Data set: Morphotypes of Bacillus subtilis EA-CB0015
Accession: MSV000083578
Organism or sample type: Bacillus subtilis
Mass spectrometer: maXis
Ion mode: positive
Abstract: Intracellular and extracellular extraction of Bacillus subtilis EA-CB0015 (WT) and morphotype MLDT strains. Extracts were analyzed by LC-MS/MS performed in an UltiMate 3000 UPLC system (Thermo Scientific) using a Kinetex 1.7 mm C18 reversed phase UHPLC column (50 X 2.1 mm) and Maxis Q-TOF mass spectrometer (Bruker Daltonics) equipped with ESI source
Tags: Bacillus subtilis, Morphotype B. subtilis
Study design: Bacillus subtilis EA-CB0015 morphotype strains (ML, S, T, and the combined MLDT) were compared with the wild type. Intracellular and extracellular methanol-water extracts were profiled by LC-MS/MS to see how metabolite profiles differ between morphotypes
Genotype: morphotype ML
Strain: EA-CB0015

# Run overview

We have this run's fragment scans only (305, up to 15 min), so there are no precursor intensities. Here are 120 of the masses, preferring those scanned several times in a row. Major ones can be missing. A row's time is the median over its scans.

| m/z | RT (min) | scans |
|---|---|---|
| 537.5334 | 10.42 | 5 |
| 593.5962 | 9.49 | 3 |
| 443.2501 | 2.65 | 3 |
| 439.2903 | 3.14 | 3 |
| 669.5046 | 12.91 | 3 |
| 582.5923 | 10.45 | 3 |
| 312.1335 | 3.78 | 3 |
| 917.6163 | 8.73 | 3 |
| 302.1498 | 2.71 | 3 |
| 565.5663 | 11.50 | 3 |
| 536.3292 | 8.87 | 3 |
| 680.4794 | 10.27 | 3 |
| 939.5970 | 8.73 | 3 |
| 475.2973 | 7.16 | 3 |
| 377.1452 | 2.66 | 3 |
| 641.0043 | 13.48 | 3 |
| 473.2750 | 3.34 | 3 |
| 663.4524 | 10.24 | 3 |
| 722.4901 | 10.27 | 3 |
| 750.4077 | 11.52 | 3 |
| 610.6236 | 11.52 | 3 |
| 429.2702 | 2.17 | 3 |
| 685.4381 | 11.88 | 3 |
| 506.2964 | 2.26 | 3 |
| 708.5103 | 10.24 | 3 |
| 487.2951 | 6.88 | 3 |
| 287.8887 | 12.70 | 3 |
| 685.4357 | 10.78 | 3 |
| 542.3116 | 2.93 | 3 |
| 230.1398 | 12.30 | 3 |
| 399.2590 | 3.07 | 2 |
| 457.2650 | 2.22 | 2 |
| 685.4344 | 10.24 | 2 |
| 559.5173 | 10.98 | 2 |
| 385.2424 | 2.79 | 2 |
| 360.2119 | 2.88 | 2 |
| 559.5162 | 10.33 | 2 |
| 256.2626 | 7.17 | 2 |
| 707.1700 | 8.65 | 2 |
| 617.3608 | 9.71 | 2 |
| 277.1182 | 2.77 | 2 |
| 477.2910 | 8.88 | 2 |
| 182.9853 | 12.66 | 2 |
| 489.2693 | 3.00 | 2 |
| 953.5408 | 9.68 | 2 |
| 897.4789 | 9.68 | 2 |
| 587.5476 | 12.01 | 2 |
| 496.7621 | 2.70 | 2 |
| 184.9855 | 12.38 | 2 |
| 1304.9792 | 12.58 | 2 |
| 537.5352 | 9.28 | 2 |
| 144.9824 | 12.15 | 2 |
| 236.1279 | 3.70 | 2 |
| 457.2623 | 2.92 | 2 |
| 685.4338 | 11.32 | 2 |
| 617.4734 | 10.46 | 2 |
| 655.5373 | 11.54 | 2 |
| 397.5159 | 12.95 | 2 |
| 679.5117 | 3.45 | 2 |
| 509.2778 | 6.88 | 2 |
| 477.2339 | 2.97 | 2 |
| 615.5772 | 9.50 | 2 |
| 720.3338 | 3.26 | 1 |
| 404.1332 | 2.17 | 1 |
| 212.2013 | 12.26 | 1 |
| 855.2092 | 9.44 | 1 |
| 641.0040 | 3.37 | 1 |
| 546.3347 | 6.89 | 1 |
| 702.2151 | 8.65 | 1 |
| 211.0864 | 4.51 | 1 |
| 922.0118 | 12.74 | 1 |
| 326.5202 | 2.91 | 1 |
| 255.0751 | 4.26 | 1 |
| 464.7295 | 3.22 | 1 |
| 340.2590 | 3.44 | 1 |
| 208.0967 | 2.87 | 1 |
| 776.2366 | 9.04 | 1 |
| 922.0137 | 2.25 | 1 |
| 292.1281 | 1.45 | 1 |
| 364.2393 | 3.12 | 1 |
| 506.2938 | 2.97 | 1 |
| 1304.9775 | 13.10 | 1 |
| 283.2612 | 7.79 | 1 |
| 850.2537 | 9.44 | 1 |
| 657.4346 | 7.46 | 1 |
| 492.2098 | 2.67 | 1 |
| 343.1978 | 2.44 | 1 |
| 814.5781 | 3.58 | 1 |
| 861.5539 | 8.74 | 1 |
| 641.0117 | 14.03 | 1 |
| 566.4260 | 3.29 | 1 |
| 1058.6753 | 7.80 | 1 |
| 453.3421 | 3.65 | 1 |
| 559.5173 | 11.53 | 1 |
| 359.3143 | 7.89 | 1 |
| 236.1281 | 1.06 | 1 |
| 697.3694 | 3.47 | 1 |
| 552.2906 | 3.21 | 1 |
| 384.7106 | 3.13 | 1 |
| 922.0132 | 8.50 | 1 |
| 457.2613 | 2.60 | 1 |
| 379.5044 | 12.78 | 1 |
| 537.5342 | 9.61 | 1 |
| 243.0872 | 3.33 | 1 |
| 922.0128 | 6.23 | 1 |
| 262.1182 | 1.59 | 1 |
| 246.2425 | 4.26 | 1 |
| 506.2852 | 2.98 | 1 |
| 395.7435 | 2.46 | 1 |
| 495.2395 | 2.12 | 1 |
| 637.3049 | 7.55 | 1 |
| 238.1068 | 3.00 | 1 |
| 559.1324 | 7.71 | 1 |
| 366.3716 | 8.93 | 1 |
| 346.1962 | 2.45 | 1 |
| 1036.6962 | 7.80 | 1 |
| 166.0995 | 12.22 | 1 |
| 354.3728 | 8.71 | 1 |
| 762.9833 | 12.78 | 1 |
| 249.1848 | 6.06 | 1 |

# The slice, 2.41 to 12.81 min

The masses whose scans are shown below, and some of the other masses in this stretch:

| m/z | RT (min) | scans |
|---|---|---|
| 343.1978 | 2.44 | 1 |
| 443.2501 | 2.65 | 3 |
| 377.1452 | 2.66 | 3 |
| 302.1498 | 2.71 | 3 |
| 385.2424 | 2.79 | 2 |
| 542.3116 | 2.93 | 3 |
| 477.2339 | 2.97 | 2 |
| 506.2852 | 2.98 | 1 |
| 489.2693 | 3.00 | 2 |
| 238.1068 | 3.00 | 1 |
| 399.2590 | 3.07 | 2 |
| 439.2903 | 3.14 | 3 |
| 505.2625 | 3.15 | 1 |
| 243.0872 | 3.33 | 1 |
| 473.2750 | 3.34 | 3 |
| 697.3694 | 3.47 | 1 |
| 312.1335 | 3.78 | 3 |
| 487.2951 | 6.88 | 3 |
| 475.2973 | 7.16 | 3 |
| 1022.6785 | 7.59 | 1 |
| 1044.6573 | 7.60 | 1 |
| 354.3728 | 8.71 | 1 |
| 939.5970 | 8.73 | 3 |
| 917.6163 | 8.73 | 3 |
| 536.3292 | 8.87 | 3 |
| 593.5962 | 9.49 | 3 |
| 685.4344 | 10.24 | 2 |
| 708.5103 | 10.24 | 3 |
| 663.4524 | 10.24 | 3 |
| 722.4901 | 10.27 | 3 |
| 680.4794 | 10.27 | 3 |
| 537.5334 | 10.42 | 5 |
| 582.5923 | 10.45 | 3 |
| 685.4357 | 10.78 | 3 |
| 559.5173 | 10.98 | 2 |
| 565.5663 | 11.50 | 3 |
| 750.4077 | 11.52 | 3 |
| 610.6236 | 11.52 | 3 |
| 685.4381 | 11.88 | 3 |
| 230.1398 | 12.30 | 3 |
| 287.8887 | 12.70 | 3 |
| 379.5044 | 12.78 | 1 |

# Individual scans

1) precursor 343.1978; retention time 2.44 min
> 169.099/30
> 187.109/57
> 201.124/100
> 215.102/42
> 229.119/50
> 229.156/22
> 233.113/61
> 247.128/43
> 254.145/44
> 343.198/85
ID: Tentative formulas, best first: C15H27N4O5+, score 0.35. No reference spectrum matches.

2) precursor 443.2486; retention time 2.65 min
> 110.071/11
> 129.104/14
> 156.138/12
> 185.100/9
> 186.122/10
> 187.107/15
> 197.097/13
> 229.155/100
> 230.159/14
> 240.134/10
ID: By mass alone: 129.104 C6H13N2O+. No confident formula. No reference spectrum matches.

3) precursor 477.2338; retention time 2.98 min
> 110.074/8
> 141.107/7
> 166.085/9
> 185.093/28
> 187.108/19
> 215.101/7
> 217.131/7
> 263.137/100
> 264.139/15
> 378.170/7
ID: C23H33N4O7+; most likely C23H32N4O7 as [M+H]+. No structure assigned. (p = 0.71).
Fragment ions:
217.131 = C8H17N4O3+
215.101 = C4H15N4O6+
187.108 = C8H15N2O3+
185.093 = C8H13N2O3+
Structure candidates for C23H32N4O7 [M+H]+, most likely first:
CC(C)C(NC(=O)C(N)CC(=O)O)C(=O)N1CCCC1C(=O)NC(Cc1ccccc1)C(=O)O (in silico): 6%
CC(C)C(N)C(=O)NC(CC(=O)O)C(=O)N1CCCC1C(=O)NC(Cc1ccccc1)C(=O)O (in silico): 6%
other: 88%

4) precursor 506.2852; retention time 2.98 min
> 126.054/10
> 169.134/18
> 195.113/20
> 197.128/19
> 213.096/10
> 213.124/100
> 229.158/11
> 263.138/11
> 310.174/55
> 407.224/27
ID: No confident formula. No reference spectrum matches.

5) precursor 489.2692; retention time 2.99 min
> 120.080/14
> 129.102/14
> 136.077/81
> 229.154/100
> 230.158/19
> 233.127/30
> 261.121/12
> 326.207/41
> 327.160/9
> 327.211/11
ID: Best ion formula, uncertain: C25H37N4O6+. (p = 0.56).
Fragment ions:
327.160 = C20H23O4+
326.207 = C16H28N3O4+
261.121 = C9H17N4O5+
233.127 = C13H17N2O2+
229.154 = C11H21N2O3+
136.077 = C8H10NO+
129.102 = C6H13N2O+
120.080 = C8H10N+
Structure candidates for C25H36N4O6 [M+H]+, most likely first:
CC(C)CC(NC(=O)C1CCCN1C(=O)C1CCCN1C(=O)C(N)Cc1ccc(O)cc1)C(=O)O (in silico): 11%
other: 89%

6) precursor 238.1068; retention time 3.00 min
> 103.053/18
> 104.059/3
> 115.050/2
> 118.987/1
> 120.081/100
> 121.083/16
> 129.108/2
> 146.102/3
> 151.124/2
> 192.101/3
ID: C12H16NO4+; most likely C12H15NO4 as [M+H]+. No structure assigned. This scan alone may not settle the call. (p = 0.89).
Fragment ions:
120.081 = C8H10N+

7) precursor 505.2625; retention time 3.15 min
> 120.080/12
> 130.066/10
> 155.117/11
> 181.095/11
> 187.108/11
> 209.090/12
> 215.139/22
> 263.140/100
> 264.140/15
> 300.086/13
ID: By mass alone: 130.066 C9H8N+. No confident formula. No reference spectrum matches.

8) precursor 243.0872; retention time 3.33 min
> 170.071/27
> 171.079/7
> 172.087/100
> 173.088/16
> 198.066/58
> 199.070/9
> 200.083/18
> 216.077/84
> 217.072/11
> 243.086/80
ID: Formula C12H10N4O2, ion [M+H]+. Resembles lumichrome (Cc1cc2nc3[nH]c(=O)[nH]c(=O)c3nc2cc1C) but not peak for peak; possibly an isomer. Belongs to Pteridines and derivatives.
Fragment ions:
243.086 = C12H11N4O2+ precursor
216.077 = C11H10N3O2+ (HCN lost)
200.083 = C11H10N3O+ (HNCO lost)
198.066 = C11H8N3O+ (CH3NO lost)
172.087 = C10H10N3+ (C2HNO2 lost)
170.071 = C10H8N3+ (C2H3NO2 lost)

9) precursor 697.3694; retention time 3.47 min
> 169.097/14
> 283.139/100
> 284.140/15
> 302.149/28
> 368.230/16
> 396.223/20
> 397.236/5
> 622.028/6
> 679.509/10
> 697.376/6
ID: C34H49N8O8+; most likely C34H48N8O8 as [M+H]+. No structure assigned. (p = 0.95). Likely class: Polypeptides.
Fragment ions:
697.376 = C34H49N8O8+ precursor
169.097 = C8H13N2O2+
Structure candidates for C34H48N8O8 [M+H]+, most likely first:
CCC(C)C(NC(=O)C(CC(N)=O)NC(=O)C(C)NC(=O)C1CCCN1)C(=O)N1CCCC1C(=O)NC(Cc1c[nH]c2ccccc12)C(=O)O (in silico): 17%
other: 83%

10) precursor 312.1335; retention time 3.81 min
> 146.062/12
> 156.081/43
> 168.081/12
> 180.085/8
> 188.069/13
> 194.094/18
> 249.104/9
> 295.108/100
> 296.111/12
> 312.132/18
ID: Composition C17H18N3O3+; not identified further. (p = 0.99).
Fragment ions:
312.132 = C17H18N3O3+ precursor
295.108 = C17H15N2O3+ (NH3 lost)
249.104 = C16H13N2O+ (CH5NO2 lost)
194.094 = C9H12N3O2+
168.081 = C12H10N+
156.081 = C11H10N+

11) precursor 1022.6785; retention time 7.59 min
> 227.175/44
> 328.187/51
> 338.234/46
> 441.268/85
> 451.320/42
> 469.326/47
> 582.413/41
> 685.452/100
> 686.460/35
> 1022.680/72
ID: C52H91N7O13, [M+H]+: Surfactin B or an isomer (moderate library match). CC(C)CCCCCCCCC1CC(=O)NC(CCC(=O)O)C(=O)NC(CC(C)C)C(=O)NC(CC(C)C)C(=O)NC(C(C)C)C(=O)NC(CC(=O)O)C(=O)NC(CC(C)C)C(=O)NC(CC(C)C)C(=O)O1 Chain, branch and double-bond positions are not determined. Class: Organic acids and derivatives / Peptidomimetics.
Fragment ions:
1022.680 = C52H92N7O13+ precursor
227.175 = C12H23N2O2+

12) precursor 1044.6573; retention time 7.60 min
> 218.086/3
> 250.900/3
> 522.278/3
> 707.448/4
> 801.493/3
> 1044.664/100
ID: Comes out with scan 11, and together they fit one molecule, C52H91N7O13, as [M+H]+ there and [M+Na]+ here. Likely Surfactin B, CC(C)CCCCCCCCC1CC(=O)NC(CCC(=O)O)C(=O)NC(CC(C)C)C(=O)NC(CC(C)C)C(=O)NC(C(C)C)C(=O)NC(CC(=O)O)C(=O)NC(CC(C)C)C(=O)NC(CC(C)C)C(=O)O1 or a close isomer (C52H91N7O13, [M+Na]+). (p = 0.77). Likely class: Peptidomimetics. This scan alone may not settle the call.
Structure candidates for C52H91N7O13 [M+Na]+, most likely first:
Surfactin B, CC(C)CCCCCCCCC1CC(=O)NC(CCC(=O)O)C(=O)NC(CC(C)C)C(=O)NC(CC(C)C)C(=O)NC(C(C)C)C(=O)NC(CC(=O)O)C(=O)NC(CC(C)C)C(=O)NC(CC(C)C)C(=O)O1: 42%
Surfactin, CCCCCCCCCCCC1CC(=O)NC(CCC(=O)O)C(=O)NC(CC(C)C)C(=O)NC(CC(C)C)C(=O)NC(C(C)C)C(=O)NC(CC(=O)O)C(=O)NC(CC(C)C)C(=O)NC(CC(C)C)C(=O)O1: 4%
other: 54%

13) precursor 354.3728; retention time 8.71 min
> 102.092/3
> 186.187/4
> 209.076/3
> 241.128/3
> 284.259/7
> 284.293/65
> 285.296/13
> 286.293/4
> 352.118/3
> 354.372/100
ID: C23H48NO+; most likely C23H47NO as [M+H]+. No structure assigned. (p = 0.89).
Fragment ions:
354.372 = C23H48NO+ precursor
284.293 = C18H38NO+ (C5H10 lost)
186.187 = C11H24NO+
102.092 = C5H12NO+

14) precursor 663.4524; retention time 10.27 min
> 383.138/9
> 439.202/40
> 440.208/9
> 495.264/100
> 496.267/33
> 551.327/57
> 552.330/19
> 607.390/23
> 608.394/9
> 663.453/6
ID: Neutral formula C42H63O4P ([M+H]+); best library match Tris(2,4-di-tert-butylphenyl)phosphate, SMILES CC(C)(C)c1ccc(OP(=O)(Oc2ccc(C(C)(C)C)cc2C(C)(C)C)Oc2ccc(C(C)(C)C)cc2C(C)(C)C)c(C(C)(C)C)c1. Class: Organic phosphoric acids and derivatives.
Fragment ions:
663.453 = C42H64O4P+ precursor
607.390 = C38H56O4P+ (C4H8 lost)
551.327 = C34H48O4P+
495.264 = C30H40O4P+
439.202 = C26H32O4P+
383.138 = C22H24O4P+

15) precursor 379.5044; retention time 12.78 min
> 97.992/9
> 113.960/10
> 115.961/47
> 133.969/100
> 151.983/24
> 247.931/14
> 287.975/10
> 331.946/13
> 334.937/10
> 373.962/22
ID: Likely inorganic or metal-containing ion. This scan alone may not settle the call. (p = 0.74)

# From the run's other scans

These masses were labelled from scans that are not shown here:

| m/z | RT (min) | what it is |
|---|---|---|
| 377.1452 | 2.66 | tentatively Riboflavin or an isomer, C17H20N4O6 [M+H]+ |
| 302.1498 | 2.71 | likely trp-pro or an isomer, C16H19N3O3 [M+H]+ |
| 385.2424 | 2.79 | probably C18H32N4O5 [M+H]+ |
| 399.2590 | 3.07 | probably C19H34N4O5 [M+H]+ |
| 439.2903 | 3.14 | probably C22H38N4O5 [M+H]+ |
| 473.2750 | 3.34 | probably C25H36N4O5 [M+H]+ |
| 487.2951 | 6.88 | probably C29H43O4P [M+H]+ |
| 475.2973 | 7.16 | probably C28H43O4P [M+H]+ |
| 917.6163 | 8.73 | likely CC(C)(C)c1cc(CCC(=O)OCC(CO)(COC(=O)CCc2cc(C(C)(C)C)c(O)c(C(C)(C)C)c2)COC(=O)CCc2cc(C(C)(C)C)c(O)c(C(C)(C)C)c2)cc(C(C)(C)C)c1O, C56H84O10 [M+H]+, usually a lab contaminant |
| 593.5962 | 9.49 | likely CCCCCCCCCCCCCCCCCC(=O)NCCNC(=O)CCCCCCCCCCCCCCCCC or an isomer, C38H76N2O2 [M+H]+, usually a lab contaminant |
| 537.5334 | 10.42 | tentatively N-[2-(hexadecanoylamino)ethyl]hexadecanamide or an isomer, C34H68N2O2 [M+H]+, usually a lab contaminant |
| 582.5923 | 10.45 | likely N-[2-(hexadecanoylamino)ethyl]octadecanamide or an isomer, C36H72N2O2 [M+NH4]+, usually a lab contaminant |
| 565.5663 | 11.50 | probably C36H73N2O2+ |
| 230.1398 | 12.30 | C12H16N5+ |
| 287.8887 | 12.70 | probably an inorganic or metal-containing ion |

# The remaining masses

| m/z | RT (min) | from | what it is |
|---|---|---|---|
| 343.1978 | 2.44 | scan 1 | unknown |
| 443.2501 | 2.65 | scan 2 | unknown |
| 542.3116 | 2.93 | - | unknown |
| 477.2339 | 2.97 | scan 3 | probably C23H32N4O7 [M+H]+ |
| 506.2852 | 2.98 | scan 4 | unknown |
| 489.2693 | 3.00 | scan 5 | tentatively C25H37N4O6+ |
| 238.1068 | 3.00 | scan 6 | probably C12H15NO4 [M+H]+ |
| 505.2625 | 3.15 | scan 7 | unknown |
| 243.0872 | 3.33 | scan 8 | tentatively lumichrome or an isomer, C12H10N4O2 [M+H]+ |
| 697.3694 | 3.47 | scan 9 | probably C34H48N8O8 [M+H]+ |
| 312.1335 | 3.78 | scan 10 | C17H18N3O3+ |
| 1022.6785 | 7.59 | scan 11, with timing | probably [M+H]+ of the molecule that gives 1044.6573 (likely Surfactin B or an isomer) |
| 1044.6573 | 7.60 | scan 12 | likely Surfactin B or an isomer, C52H91N7O13 [M+Na]+ |
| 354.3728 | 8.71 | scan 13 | probably C23H47NO [M+H]+ |
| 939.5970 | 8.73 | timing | probably [M+Na]+ of the molecule that gives 917.6163 (C56H84O10), usually a lab contaminant |
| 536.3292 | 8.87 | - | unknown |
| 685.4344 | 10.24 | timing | probably [M+Na]+ of the molecule that gives 663.4524 (putatively Tris(2,4-di-tert-butylphenyl)phosphate), usually a lab contaminant |
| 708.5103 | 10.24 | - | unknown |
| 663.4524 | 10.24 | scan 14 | putatively Tris(2,4-di-tert-butylphenyl)phosphate, C42H63O4P [M+H]+, usually a lab contaminant |
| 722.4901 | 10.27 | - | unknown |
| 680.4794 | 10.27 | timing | probably [M+NH4]+ of the molecule that gives 663.4524 (putatively Tris(2,4-di-tert-butylphenyl)phosphate), usually a lab contaminant |
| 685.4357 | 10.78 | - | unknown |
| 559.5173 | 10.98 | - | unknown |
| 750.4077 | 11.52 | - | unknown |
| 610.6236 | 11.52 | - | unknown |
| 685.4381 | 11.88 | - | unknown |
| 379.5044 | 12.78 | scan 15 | probably an inorganic or metal-containing ion |

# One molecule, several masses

- At 7.60 min, 2 masses probably come from one molecule, likely Surfactin B or an isomer (C52H91N7O13): 1044.6573 [M+Na]+ and 1022.6785 [M+H]+.
- At 8.73 min, 2 masses probably come from one molecule, likely CC(C)(C)c1cc(CCC(=O)OCC(CO)(COC(=O)CCc2cc(C(C)(C)C)c(O)c(C(C)(C)C)c2)COC(=O)CCc2cc(C(C)(C)C)c(O)c(C(C)(C)C)c2)cc(C(C)(C)C)c1O (C56H84O10), usually a lab contaminant: 917.6163 [M+H]+ and 939.5970 [M+Na]+.
- At 10.24 min, 3 masses probably come from one molecule, putatively Tris(2,4-di-tert-butylphenyl)phosphate (C42H63O4P), usually a lab contaminant: 663.4524 [M+H]+, 685.4344 [M+Na]+ and 680.4794 [M+NH4]+.